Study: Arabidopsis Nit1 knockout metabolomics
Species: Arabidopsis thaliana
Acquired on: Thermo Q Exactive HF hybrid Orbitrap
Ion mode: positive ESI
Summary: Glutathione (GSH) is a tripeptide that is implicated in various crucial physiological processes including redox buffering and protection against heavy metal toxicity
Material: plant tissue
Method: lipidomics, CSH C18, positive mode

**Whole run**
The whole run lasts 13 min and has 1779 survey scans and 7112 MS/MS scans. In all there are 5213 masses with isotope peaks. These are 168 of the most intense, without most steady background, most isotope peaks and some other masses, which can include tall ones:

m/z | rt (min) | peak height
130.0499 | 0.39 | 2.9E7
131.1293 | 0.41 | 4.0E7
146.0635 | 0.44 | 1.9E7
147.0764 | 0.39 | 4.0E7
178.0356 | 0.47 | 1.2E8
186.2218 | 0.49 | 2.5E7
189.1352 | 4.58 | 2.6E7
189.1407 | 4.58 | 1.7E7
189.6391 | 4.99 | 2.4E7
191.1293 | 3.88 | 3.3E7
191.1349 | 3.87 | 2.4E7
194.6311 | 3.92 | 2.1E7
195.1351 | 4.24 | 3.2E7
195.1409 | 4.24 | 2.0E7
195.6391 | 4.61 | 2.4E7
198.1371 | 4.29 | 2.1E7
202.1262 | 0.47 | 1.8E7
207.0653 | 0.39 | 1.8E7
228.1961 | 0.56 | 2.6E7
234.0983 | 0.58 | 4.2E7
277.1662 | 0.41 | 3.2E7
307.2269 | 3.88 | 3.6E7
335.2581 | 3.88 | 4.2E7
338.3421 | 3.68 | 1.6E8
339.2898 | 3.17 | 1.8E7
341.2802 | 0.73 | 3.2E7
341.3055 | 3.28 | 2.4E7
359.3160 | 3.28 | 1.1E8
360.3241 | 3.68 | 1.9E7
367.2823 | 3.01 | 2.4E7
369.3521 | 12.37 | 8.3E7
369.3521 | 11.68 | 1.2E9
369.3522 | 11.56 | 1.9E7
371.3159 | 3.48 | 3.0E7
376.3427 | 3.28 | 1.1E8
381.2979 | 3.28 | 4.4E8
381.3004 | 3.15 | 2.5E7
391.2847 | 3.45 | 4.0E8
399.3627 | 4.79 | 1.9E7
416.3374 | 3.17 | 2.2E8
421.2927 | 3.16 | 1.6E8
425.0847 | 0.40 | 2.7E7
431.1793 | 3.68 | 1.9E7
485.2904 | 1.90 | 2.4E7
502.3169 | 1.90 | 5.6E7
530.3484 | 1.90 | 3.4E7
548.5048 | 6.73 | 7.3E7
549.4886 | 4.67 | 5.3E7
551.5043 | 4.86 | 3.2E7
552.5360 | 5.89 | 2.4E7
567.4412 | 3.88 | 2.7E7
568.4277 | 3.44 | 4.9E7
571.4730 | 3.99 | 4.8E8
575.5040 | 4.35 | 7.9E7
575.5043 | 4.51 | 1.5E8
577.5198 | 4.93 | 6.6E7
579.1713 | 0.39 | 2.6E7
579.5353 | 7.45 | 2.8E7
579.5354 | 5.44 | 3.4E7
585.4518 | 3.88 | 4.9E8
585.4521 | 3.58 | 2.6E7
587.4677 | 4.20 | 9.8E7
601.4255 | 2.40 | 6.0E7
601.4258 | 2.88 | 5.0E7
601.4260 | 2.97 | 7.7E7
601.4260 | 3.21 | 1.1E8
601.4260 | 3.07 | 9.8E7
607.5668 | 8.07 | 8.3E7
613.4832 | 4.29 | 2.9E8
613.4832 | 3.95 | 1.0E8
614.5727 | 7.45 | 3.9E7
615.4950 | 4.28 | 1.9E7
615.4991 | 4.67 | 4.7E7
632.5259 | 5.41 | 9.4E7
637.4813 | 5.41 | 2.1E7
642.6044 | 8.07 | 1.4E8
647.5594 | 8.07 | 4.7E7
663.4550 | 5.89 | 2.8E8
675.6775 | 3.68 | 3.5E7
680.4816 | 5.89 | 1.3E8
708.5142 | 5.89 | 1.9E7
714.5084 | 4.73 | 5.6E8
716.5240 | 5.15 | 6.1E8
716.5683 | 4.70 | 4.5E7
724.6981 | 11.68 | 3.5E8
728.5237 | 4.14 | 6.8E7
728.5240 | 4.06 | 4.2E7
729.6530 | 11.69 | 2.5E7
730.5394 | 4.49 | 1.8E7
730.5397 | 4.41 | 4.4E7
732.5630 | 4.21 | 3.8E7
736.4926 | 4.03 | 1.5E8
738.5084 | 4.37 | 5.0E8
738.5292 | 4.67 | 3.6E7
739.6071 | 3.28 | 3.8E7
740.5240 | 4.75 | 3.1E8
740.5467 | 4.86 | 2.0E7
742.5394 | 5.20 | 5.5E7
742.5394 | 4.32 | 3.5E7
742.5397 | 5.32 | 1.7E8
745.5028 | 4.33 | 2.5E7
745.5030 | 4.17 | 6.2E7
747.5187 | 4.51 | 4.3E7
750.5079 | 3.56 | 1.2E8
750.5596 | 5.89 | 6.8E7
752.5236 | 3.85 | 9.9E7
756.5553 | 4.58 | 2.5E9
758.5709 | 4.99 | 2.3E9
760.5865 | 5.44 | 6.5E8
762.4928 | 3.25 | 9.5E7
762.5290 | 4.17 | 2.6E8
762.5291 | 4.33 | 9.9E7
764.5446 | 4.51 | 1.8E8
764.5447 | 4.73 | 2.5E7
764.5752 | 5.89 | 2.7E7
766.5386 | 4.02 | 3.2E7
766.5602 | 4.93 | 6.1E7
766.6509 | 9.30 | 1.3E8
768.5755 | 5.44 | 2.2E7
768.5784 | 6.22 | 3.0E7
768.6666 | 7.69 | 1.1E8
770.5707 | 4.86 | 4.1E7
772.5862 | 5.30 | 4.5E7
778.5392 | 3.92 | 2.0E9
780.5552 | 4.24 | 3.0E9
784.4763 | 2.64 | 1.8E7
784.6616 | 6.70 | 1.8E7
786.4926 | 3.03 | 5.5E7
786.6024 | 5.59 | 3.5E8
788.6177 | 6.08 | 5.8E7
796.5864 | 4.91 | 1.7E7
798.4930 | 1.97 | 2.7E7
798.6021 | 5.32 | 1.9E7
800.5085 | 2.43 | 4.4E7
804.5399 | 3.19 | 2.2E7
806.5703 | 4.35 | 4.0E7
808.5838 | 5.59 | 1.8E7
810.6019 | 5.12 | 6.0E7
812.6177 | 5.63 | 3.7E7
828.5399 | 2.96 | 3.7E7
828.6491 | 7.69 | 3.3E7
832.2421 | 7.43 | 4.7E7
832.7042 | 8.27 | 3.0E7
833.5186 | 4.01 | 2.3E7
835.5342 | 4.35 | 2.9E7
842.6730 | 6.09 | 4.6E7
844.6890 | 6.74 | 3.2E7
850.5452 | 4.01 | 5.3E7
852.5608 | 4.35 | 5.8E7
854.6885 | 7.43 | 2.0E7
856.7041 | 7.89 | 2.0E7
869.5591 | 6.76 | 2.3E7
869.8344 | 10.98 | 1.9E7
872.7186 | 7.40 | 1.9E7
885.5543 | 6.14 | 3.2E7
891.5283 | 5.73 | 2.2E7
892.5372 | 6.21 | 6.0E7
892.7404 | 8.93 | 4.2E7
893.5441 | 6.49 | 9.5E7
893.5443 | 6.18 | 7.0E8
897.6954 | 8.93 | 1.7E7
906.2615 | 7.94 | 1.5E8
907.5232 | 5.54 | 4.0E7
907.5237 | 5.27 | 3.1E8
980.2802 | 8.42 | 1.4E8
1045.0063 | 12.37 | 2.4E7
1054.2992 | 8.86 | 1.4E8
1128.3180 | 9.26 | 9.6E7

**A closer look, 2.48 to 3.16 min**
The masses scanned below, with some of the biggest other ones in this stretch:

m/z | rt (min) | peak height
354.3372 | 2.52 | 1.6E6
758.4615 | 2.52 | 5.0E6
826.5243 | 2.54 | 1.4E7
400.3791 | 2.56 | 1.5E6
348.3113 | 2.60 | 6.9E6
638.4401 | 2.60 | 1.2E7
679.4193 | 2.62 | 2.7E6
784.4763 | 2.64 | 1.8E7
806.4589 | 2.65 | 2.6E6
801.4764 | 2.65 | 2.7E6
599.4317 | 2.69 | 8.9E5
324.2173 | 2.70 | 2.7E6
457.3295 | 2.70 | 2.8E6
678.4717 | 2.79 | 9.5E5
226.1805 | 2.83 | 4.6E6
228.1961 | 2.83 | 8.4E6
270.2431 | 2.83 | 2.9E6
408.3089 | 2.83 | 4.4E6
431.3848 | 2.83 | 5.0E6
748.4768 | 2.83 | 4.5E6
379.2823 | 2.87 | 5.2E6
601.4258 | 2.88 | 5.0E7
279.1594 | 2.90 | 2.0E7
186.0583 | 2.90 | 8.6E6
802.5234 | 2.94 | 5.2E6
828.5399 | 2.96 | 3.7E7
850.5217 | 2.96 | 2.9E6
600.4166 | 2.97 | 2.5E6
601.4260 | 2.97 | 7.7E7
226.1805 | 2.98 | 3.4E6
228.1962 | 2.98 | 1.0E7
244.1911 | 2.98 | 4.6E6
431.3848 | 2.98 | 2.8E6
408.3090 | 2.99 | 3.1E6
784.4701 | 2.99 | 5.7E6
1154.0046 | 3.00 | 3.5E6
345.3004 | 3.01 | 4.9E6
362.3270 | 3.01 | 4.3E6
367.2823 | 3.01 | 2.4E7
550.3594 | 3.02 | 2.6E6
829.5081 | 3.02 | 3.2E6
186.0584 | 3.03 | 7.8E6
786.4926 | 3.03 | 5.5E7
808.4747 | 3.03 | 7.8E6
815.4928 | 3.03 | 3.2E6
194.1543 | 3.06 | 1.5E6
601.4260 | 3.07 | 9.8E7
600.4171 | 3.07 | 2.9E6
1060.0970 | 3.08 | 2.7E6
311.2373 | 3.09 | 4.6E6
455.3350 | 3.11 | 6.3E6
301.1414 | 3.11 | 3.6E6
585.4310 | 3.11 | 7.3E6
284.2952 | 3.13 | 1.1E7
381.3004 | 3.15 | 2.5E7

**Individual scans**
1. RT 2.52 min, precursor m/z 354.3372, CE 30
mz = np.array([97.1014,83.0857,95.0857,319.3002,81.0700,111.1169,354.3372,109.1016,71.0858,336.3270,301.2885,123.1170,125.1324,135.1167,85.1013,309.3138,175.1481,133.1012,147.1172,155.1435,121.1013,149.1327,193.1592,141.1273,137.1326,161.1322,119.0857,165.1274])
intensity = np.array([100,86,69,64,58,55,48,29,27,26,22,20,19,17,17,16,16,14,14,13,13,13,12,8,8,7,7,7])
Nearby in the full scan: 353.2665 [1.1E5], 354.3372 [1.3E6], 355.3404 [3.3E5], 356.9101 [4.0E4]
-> The ion is C22H44NO2+.
Peak formulas, by exact mass: 71.0858 C5H11+; 81.0700 C6H9+; 83.0857 C6H11+; 85.1013 C6H13+; 95.0857 C7H11+; 97.1014 C7H13+; 109.1016 C8H13+; 111.1169 C8H15+; 119.0857 C9H11+; 121.1013 C9H13+; 123.1170 C9H15+; 125.1324 C9H17+; 133.1012 C10H13+; 135.1167 C10H15+; 137.1326 C10H17+; 141.1273 C9H17O+; 147.1172 C11H15+; 149.1327 C11H17+; 155.1435 C10H19O+ loss of C12H25NO; 161.1322 C12H17+; 165.1274 C11H17O+; 175.1481 C13H19+; 193.1592 C13H21O+; 301.2885 C22H37+ loss of 2 H2O + NH3; 319.3002 C22H39O+ loss of H2O + NH3; 336.3270 C22H42NO+ loss of H2O; 354.3372 C22H44NO2+ (precursor)

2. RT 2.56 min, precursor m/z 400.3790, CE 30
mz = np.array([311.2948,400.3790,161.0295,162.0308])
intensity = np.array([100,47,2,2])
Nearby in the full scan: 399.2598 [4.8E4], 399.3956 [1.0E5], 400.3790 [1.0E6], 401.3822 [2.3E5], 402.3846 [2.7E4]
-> The ion is C24H50NO3+.
Peak formulas, by exact mass: 311.2948 C20H39O2+ loss of C4H11NO; 400.3790 C24H50NO3+ (precursor)

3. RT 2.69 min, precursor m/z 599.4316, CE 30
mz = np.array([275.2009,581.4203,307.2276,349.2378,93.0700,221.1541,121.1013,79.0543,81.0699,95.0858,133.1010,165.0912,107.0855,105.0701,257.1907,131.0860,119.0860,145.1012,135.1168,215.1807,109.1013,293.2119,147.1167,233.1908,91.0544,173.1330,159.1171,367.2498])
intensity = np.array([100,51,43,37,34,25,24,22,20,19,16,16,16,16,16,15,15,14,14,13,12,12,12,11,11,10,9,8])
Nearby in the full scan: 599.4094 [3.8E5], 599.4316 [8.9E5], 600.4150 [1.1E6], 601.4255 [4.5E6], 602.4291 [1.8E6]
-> Tentative composition C37H59O6+.
Peak formulas, by exact mass: 79.0543 C6H7+; 81.0699 C6H9+; 91.0544 C7H7+; 93.0700 C7H9+; 95.0858 C7H11+; 105.0701 C8H9+; 107.0855 C8H11+; 109.1013 C8H13+; 119.0860 C9H11+; 121.1013 C9H13+; 131.0860 C10H11+; 133.1010 C10H13+; 135.1168 C10H15+; 145.1012 C11H13+; 147.1167 C11H15+; 159.1171 C12H15+; 165.0912 C10H13O2+; 173.1330 C13H17+; 215.1807 C16H23+; 221.1541 C14H21O2+; 233.1908 C16H25O+; 257.1907 C18H25O+; 275.2009 C18H27O2+; 293.2119 C18H29O3+; 307.2276 C19H31O3+; 349.2378 C21H33O4+; 581.4203 C37H57O5+ loss of H2O

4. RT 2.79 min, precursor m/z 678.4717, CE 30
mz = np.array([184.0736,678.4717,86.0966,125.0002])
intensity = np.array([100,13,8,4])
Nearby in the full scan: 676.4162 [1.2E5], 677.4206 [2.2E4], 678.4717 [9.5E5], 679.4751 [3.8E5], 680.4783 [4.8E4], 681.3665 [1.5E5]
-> The ion is C35H69NO9P+. Likely class: Glycerophospholipids.
Peak formulas, by exact mass: 86.0966 C5H12N+; 125.0002 C2H6O4P+; 184.0736 C5H15NO4P+; 678.4717 C35H69NO9P+ (precursor)

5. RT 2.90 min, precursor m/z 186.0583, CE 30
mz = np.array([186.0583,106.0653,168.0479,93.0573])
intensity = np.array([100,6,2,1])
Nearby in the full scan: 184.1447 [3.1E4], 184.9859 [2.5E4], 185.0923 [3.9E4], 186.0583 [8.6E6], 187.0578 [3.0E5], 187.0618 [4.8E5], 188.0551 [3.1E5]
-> Tentative composition C8H12NO2S+. This spectrum alone may not be enough to confirm it.
Peak formulas, by exact mass: 93.0573 C6H7N+•; 106.0653 C7H8N+ loss of CH4O2S; 168.0479 C8H10NOS+ loss of H2O; 186.0583 C8H12NO2S+ (precursor)

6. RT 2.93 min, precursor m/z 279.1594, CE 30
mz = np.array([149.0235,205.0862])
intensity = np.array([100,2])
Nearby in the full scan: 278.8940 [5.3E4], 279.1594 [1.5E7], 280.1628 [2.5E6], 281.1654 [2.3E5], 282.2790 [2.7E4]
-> [M+H]+ of C16H22O4; a weak lead is Dibutyl phthalate, CCCCOC(=O)c1ccccc1C(=O)OCCCC or something close to it. Likely class: Benzene and substituted derivatives.
Structure candidates for C16H22O4 [M+H]+, most likely first: Dibutyl phthalate, CCCCOC(=O)c1ccccc1C(=O)OCCCC 48%; Diisobutyl phthalate, CC(C)COC(=O)c1ccccc1C(=O)OCC(C)C 7%; Octyl hydrogen phthalate, CCCCCCCCOC(=O)c1ccccc1C(=O)O 6%; MEHP, CCCCC(CC)COC(=O)c1ccccc1C(=O)O 4%; other 35%
Peak formulas, by exact mass: 149.0235 C8H5O3+ loss of C8H18O

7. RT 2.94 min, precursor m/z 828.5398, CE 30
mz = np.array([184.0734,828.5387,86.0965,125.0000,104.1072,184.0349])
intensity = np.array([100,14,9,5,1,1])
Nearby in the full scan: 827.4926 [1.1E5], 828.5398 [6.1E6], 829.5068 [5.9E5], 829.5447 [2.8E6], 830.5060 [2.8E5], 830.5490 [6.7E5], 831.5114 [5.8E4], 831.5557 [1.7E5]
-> Probably PC 36:5;O3, C44H78NO11P, as [M+H]+.
Peak formulas, by exact mass: 86.0965 C5H12N+; 125.0000 C2H6O4P+; 184.0734 C5H15NO4P+; 828.5387 C44H79NO11P+ (precursor)

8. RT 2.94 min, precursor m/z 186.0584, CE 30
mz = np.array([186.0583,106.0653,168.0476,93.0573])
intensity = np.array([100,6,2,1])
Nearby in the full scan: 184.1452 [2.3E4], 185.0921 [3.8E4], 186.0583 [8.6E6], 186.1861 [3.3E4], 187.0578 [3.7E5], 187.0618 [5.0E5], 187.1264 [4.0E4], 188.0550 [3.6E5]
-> Tentative composition C8H12NO2S+. This spectrum alone may not be enough to confirm it.
Peak formulas, by exact mass: 93.0573 C6H7N+•; 106.0653 C7H8N+ loss of CH4O2S; 168.0476 C8H10NOS+ loss of H2O; 186.0583 C8H12NO2S+ (precursor)

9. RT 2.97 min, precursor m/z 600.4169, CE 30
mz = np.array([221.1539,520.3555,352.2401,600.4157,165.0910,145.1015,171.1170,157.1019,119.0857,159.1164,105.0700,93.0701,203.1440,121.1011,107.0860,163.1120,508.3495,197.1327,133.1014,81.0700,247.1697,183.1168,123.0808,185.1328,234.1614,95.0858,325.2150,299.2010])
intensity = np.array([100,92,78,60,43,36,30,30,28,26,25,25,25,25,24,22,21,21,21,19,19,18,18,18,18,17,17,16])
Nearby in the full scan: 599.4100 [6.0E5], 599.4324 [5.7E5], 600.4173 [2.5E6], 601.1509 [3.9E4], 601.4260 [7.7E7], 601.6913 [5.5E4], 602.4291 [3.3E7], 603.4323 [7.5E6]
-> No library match. No confident formula. By mass alone: 171.1170 C13H15+, 163.1120 C11H15O+, 145.1015 C11H13+, 133.1014 C10H13+, 123.0808 C8H11O+, 121.1011 C9H13+, 119.0857 C9H11+, 107.0860 C8H11+, 105.0700 C8H9+, 95.0858 C7H11+, 93.0701 C7H9+, 81.0700 C6H9+.

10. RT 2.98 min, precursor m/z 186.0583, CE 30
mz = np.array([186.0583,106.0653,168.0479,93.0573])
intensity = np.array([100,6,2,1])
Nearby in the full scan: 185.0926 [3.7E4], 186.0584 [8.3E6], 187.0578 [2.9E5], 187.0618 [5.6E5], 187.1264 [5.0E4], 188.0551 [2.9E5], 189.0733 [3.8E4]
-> Tentative composition C8H12NO2S+. This spectrum alone may not be enough to confirm it.
Peak formulas, by exact mass: 93.0573 C6H7N+•; 106.0653 C7H8N+ loss of CH4O2S; 168.0479 C8H10NOS+ loss of H2O; 186.0583 C8H12NO2S+ (precursor)

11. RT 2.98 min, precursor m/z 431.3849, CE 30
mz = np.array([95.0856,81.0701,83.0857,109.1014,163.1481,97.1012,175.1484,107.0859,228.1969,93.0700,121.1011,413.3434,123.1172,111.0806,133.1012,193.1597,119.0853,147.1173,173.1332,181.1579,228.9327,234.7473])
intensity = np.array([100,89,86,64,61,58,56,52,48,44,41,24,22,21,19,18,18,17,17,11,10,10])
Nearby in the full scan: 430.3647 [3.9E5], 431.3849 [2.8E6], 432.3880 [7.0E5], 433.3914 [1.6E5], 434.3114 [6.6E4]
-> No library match. No confident formula. By mass alone: 173.1332 C13H17+, 163.1481 C12H19+, 147.1173 C11H15+, 133.1012 C10H13+, 123.1172 C9H15+, 121.1011 C9H13+, 119.0853 C9H11+, 111.0806 C7H11O+, 109.1014 C8H13+, 107.0859 C8H11+, 97.1012 C7H13+, 95.0856 C7H11+, 93.0700 C7H9+, 83.0857 C6H11+, 81.0701 C6H9+.

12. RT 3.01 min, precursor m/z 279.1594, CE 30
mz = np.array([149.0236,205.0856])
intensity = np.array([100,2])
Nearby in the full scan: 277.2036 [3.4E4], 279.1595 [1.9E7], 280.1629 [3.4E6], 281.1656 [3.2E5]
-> [M+H]+ of C16H22O4; a weak lead is Dibutyl phthalate, CCCCOC(=O)c1ccccc1C(=O)OCCCC or something close to it.
Structure candidates for C16H22O4 [M+H]+, most likely first: Dibutyl phthalate, CCCCOC(=O)c1ccccc1C(=O)OCCCC 48%; Diisobutyl phthalate, CC(C)COC(=O)c1ccccc1C(=O)OCC(C)C 7%; Octyl hydrogen phthalate, CCCCCCCCOC(=O)c1ccccc1C(=O)O 5%; other 40%
Peak formulas, by exact mass: 149.0236 C8H5O3+ loss of C8H18O

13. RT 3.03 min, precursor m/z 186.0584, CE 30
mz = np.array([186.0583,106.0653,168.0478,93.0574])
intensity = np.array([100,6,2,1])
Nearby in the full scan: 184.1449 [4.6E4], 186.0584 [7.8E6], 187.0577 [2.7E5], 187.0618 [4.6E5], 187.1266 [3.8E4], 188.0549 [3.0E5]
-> Tentative composition C8H12NO2S+. This spectrum alone may not be enough to confirm it.
Peak formulas, by exact mass: 93.0574 C6H7N+•; 106.0653 C7H8N+ loss of CH4O2S; 168.0478 C8H10NOS+ loss of H2O; 186.0583 C8H12NO2S+ (precursor)

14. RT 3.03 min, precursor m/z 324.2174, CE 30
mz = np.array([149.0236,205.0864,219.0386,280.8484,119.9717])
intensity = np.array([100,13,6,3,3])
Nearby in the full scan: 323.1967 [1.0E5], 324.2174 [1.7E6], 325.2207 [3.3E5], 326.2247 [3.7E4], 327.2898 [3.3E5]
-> [M+NH4]+ of C18H26O4; a weak lead is Dipentyl phthalate, CCCCCOC(=O)c1ccccc1C(=O)OCCCCC or something close to it.
Structure candidates for C18H26O4 [M+NH4]+, most likely first: Dipentyl phthalate, CCCCCOC(=O)c1ccccc1C(=O)OCCCCC 10%; other 90%
Peak formulas, by exact mass: 149.0236 C8H5O3+

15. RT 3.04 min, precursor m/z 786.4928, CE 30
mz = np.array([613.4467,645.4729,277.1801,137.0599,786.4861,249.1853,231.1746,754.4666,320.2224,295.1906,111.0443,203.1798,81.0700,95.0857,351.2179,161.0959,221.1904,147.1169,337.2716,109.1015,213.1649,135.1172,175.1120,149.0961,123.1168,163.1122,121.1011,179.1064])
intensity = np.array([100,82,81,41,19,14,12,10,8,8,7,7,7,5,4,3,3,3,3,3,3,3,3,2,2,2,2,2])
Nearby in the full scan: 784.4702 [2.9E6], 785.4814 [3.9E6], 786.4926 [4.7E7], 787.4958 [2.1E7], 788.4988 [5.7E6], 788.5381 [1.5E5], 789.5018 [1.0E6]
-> The ion is C41H73NO11P+. Likely class: Glycerophospholipids. This ion alone may not settle the call.
Peak formulas, by exact mass: 81.0700 C6H9+; 95.0857 C7H11+; 111.0443 C6H7O2+; 137.0599 C8H9O2+; 203.1798 C15H23+; 231.1746 C16H23O+; 249.1853 C16H25O2+; 277.1801 C17H25O3+; 295.1906 C17H27O4+; 320.2224 C19H30NO3+; 613.4467 C38H61O6+; 645.4729 C39H65O7+ loss of C2H8NO4P; 754.4666 C40H69NO10P+ loss of CH4O; 786.4861 C41H73NO11P+ (precursor)

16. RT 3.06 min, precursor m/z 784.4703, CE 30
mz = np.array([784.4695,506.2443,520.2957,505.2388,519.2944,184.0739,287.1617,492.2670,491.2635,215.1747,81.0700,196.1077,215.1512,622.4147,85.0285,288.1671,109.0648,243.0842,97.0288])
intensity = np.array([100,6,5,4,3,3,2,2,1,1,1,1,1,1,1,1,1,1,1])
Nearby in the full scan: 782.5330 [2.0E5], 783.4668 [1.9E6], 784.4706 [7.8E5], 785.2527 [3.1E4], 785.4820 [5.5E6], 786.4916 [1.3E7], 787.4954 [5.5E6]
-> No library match. No confident formula. By mass alone: 109.0648 C7H9O+, 97.0288 C5H5O2+, 85.0285 C4H5O2+, 81.0700 C6H9+.

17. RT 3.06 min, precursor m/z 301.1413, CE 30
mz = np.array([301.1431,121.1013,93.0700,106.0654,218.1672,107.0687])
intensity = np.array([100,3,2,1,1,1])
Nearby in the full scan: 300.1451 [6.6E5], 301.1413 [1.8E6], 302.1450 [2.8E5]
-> [M+Na]+ of C16H22O4; a weak lead is Dibutyl phthalate, CCCCOC(=O)c1ccccc1C(=O)OCCCC or something close to it. Likely class: Benzene and substituted derivatives. This ion alone may not settle the call.
Peak formulas, by exact mass: 93.0700 C7H9+; 121.1013 C9H13+ loss of C7H9NaO4; 301.1431 C16H22NaO4+ (precursor)

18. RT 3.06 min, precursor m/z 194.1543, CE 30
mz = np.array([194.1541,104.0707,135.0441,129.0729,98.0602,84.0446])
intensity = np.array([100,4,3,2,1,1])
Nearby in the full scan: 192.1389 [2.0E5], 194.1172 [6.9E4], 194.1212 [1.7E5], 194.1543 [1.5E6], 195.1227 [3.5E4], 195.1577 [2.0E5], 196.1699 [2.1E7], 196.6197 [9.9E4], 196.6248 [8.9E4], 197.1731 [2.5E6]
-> The ion is C12H20NO+. May be an in-source fragment.

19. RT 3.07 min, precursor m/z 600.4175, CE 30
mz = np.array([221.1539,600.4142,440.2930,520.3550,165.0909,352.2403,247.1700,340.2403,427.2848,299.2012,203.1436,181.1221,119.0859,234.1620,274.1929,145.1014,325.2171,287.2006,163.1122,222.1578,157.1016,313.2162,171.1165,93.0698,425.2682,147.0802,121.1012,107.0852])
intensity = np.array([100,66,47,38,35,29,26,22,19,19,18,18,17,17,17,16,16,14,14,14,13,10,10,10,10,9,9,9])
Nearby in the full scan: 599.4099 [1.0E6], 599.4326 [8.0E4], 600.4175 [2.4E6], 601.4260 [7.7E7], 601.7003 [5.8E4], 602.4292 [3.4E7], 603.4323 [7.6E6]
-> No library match. No confident formula. By mass alone: 171.1165 C13H15+, 163.1122 C11H15O+, 157.1016 C12H13+, 147.0802 C10H11O+, 145.1014 C11H13+, 121.1012 C9H13+, 119.0859 C9H11+, 107.0852 C8H11+, 93.0698 C7H9+.

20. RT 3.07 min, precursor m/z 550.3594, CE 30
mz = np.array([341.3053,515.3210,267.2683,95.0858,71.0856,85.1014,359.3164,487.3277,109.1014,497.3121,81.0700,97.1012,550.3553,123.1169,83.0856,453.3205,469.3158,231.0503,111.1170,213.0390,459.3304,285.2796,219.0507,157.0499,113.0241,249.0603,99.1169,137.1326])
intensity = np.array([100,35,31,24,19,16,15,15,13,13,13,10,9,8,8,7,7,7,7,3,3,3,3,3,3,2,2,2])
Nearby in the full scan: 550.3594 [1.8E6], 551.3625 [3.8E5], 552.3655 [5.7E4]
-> [M+NH4]+ of C27H48O10; a weak lead is CCCCCCCCCCCCCCCCCC(=O)OCC(O)COC(=O)CC(O)(CC(=O)O)C(=O)O or something close to it.
Structure candidates for C27H48O10 [M+NH4]+, most likely first: CCCCCCCCCCCCCCCCCC(=O)OCC(O)COC(=O)CC(O)(CC(=O)O)C(=O)O 28%; CCCCCCCCCCCCCCCCCC(=O)OCC(CO)OC(=O)CC(O)(CC(=O)O)C(=O)O 8%; CCCCCCCCCCCCCCCCCC(=O)OC(CO)COC(=O)CC(O)(CC(=O)O)C(=O)O 4%; other 60%
Peak formulas, by exact mass: 71.0856 C5H11+; 81.0700 C6H9+; 83.0856 C6H11+; 85.1014 C6H13+; 95.0858 C7H11+; 97.1012 C7H13+; 109.1014 C8H13+; 111.1170 C8H15+; 123.1169 C9H15+; 231.0503 C9H11O7+; 267.2683 C18H35O+; 341.3053 C21H41O3+; 359.3164 C21H43O4+ loss of C6H9NO6; 453.3205 C26H45O6+; 469.3158 C26H45O7+; 487.3277 C26H47O8+ loss of CH5NO2; 497.3121 C27H45O8+ loss of 2 H2O + NH3; 515.3210 C27H47O9+ loss of H2O + NH3; 550.3553 C27H52NO10+ (precursor)

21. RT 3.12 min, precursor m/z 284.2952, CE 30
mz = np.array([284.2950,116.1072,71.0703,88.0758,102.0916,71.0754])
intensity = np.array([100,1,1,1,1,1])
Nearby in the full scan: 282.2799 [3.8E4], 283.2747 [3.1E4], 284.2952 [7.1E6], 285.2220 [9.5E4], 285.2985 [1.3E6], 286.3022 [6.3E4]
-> Ion C18H38NO+, likely [M+H]+ of C18H37NO; structure open.
Structure candidates for C18H37NO [M+H]+, most likely first: N,N-dimethylhexadecanamide, CCCCCCCCCCCCCCCC(=O)N(C)C 10%; other 90%
Peak formulas, by exact mass: 88.0758 C4H10NO+ loss of C14H28; 102.0916 C5H12NO+ loss of C13H26; 116.1072 C6H14NO+ loss of C12H24; 284.2950 C18H38NO+ (precursor)

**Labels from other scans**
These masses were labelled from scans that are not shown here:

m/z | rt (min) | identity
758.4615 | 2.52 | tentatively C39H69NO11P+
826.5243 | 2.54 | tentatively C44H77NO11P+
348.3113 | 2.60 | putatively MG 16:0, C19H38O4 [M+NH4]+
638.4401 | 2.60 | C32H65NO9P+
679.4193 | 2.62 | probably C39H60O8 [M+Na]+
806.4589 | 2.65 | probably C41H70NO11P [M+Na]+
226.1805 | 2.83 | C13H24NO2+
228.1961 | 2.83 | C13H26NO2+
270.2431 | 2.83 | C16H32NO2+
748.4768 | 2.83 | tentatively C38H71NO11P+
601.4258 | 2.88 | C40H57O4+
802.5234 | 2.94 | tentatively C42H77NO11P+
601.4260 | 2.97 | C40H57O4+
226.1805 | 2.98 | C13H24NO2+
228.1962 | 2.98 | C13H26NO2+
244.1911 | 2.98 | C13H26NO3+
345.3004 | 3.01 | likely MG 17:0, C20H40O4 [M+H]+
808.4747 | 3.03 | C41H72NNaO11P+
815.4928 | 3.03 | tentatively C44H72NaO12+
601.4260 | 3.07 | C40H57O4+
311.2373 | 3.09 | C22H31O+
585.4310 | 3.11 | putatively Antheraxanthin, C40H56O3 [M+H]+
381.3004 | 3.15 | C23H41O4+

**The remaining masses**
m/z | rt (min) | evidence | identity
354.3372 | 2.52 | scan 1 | C22H44NO2+
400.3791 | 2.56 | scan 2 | C24H50NO3+
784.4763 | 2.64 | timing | probably [M+H]+ of the molecule that gives 806.4589 (C41H70NO11P)
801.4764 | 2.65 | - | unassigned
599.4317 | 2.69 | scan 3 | tentatively C37H59O6+
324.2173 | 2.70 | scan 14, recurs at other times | tentatively Dipentyl phthalate or an isomer, C18H26O4 [M+NH4]+, usually a lab contaminant (perhaps background, or a peak's tail)
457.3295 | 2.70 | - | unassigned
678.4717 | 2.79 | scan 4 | C35H69NO9P+
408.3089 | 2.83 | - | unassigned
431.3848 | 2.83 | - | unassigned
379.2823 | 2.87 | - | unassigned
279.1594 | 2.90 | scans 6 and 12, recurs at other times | tentatively Dibutyl phthalate or an isomer, C16H22O4 [M+H]+, usually a lab contaminant (perhaps background, or a peak's tail)
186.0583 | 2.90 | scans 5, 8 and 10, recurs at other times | tentatively C8H12NO2S+ (perhaps background, or a peak's tail)
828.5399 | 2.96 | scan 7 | likely PC 36:5;O3, C44H78NO11P [M+H]+
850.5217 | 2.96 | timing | probably [M+Na]+ of the molecule that gives 828.5399 (likely PC 36:5;O3)
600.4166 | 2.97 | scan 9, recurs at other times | unassigned (perhaps background, or a peak's tail)
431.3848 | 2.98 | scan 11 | unassigned
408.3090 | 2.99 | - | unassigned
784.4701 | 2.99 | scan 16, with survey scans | probably an isotope peak of 783.4666
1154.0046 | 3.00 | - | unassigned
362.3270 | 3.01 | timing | probably [M+NH4]+ of the molecule that gives 345.3004 (likely MG 17:0)
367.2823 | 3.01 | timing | probably [M+Na]+ of the molecule that gives 345.3004 (likely MG 17:0)
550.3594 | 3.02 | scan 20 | tentatively CCCCCCCCCCCCCCCCCC(=O)OCC(O)COC(=O)CC(O)(CC(=O)O)C(=O)O or an isomer, C27H48O10 [M+NH4]+
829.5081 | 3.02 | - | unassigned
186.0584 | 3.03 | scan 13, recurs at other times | tentatively C8H12NO2S+ (perhaps background, or a peak's tail)
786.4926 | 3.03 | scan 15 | probably C41H73NO11P+
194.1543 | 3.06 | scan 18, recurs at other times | probably C12H20NO+ (perhaps background, or a peak's tail)
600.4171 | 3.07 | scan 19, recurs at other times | unassigned (perhaps background, or a peak's tail)
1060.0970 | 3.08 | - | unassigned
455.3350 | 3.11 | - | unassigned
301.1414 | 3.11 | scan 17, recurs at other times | tentatively Dibutyl phthalate or an isomer, C16H22O4 [M+Na]+, usually a lab contaminant (perhaps background, or a peak's tail)
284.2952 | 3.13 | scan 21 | probably C18H37NO [M+H]+

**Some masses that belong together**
- At 2.65 min, 2 masses probably come from one molecule, C41H70NO11P: 806.4589 [M+Na]+ and 784.4763 [M+H]+.
- At 2.96 min, 2 masses probably come from one molecule, likely PC 36:5;O3 (C44H78NO11P): 828.5399 [M+H]+ and 850.5217 [M+Na]+.
- At 3.01 min, 3 masses probably come from one molecule, likely MG 17:0 (C20H40O4): 345.3004 [M+H]+, 367.2823 [M+Na]+ and 362.3270 [M+NH4]+.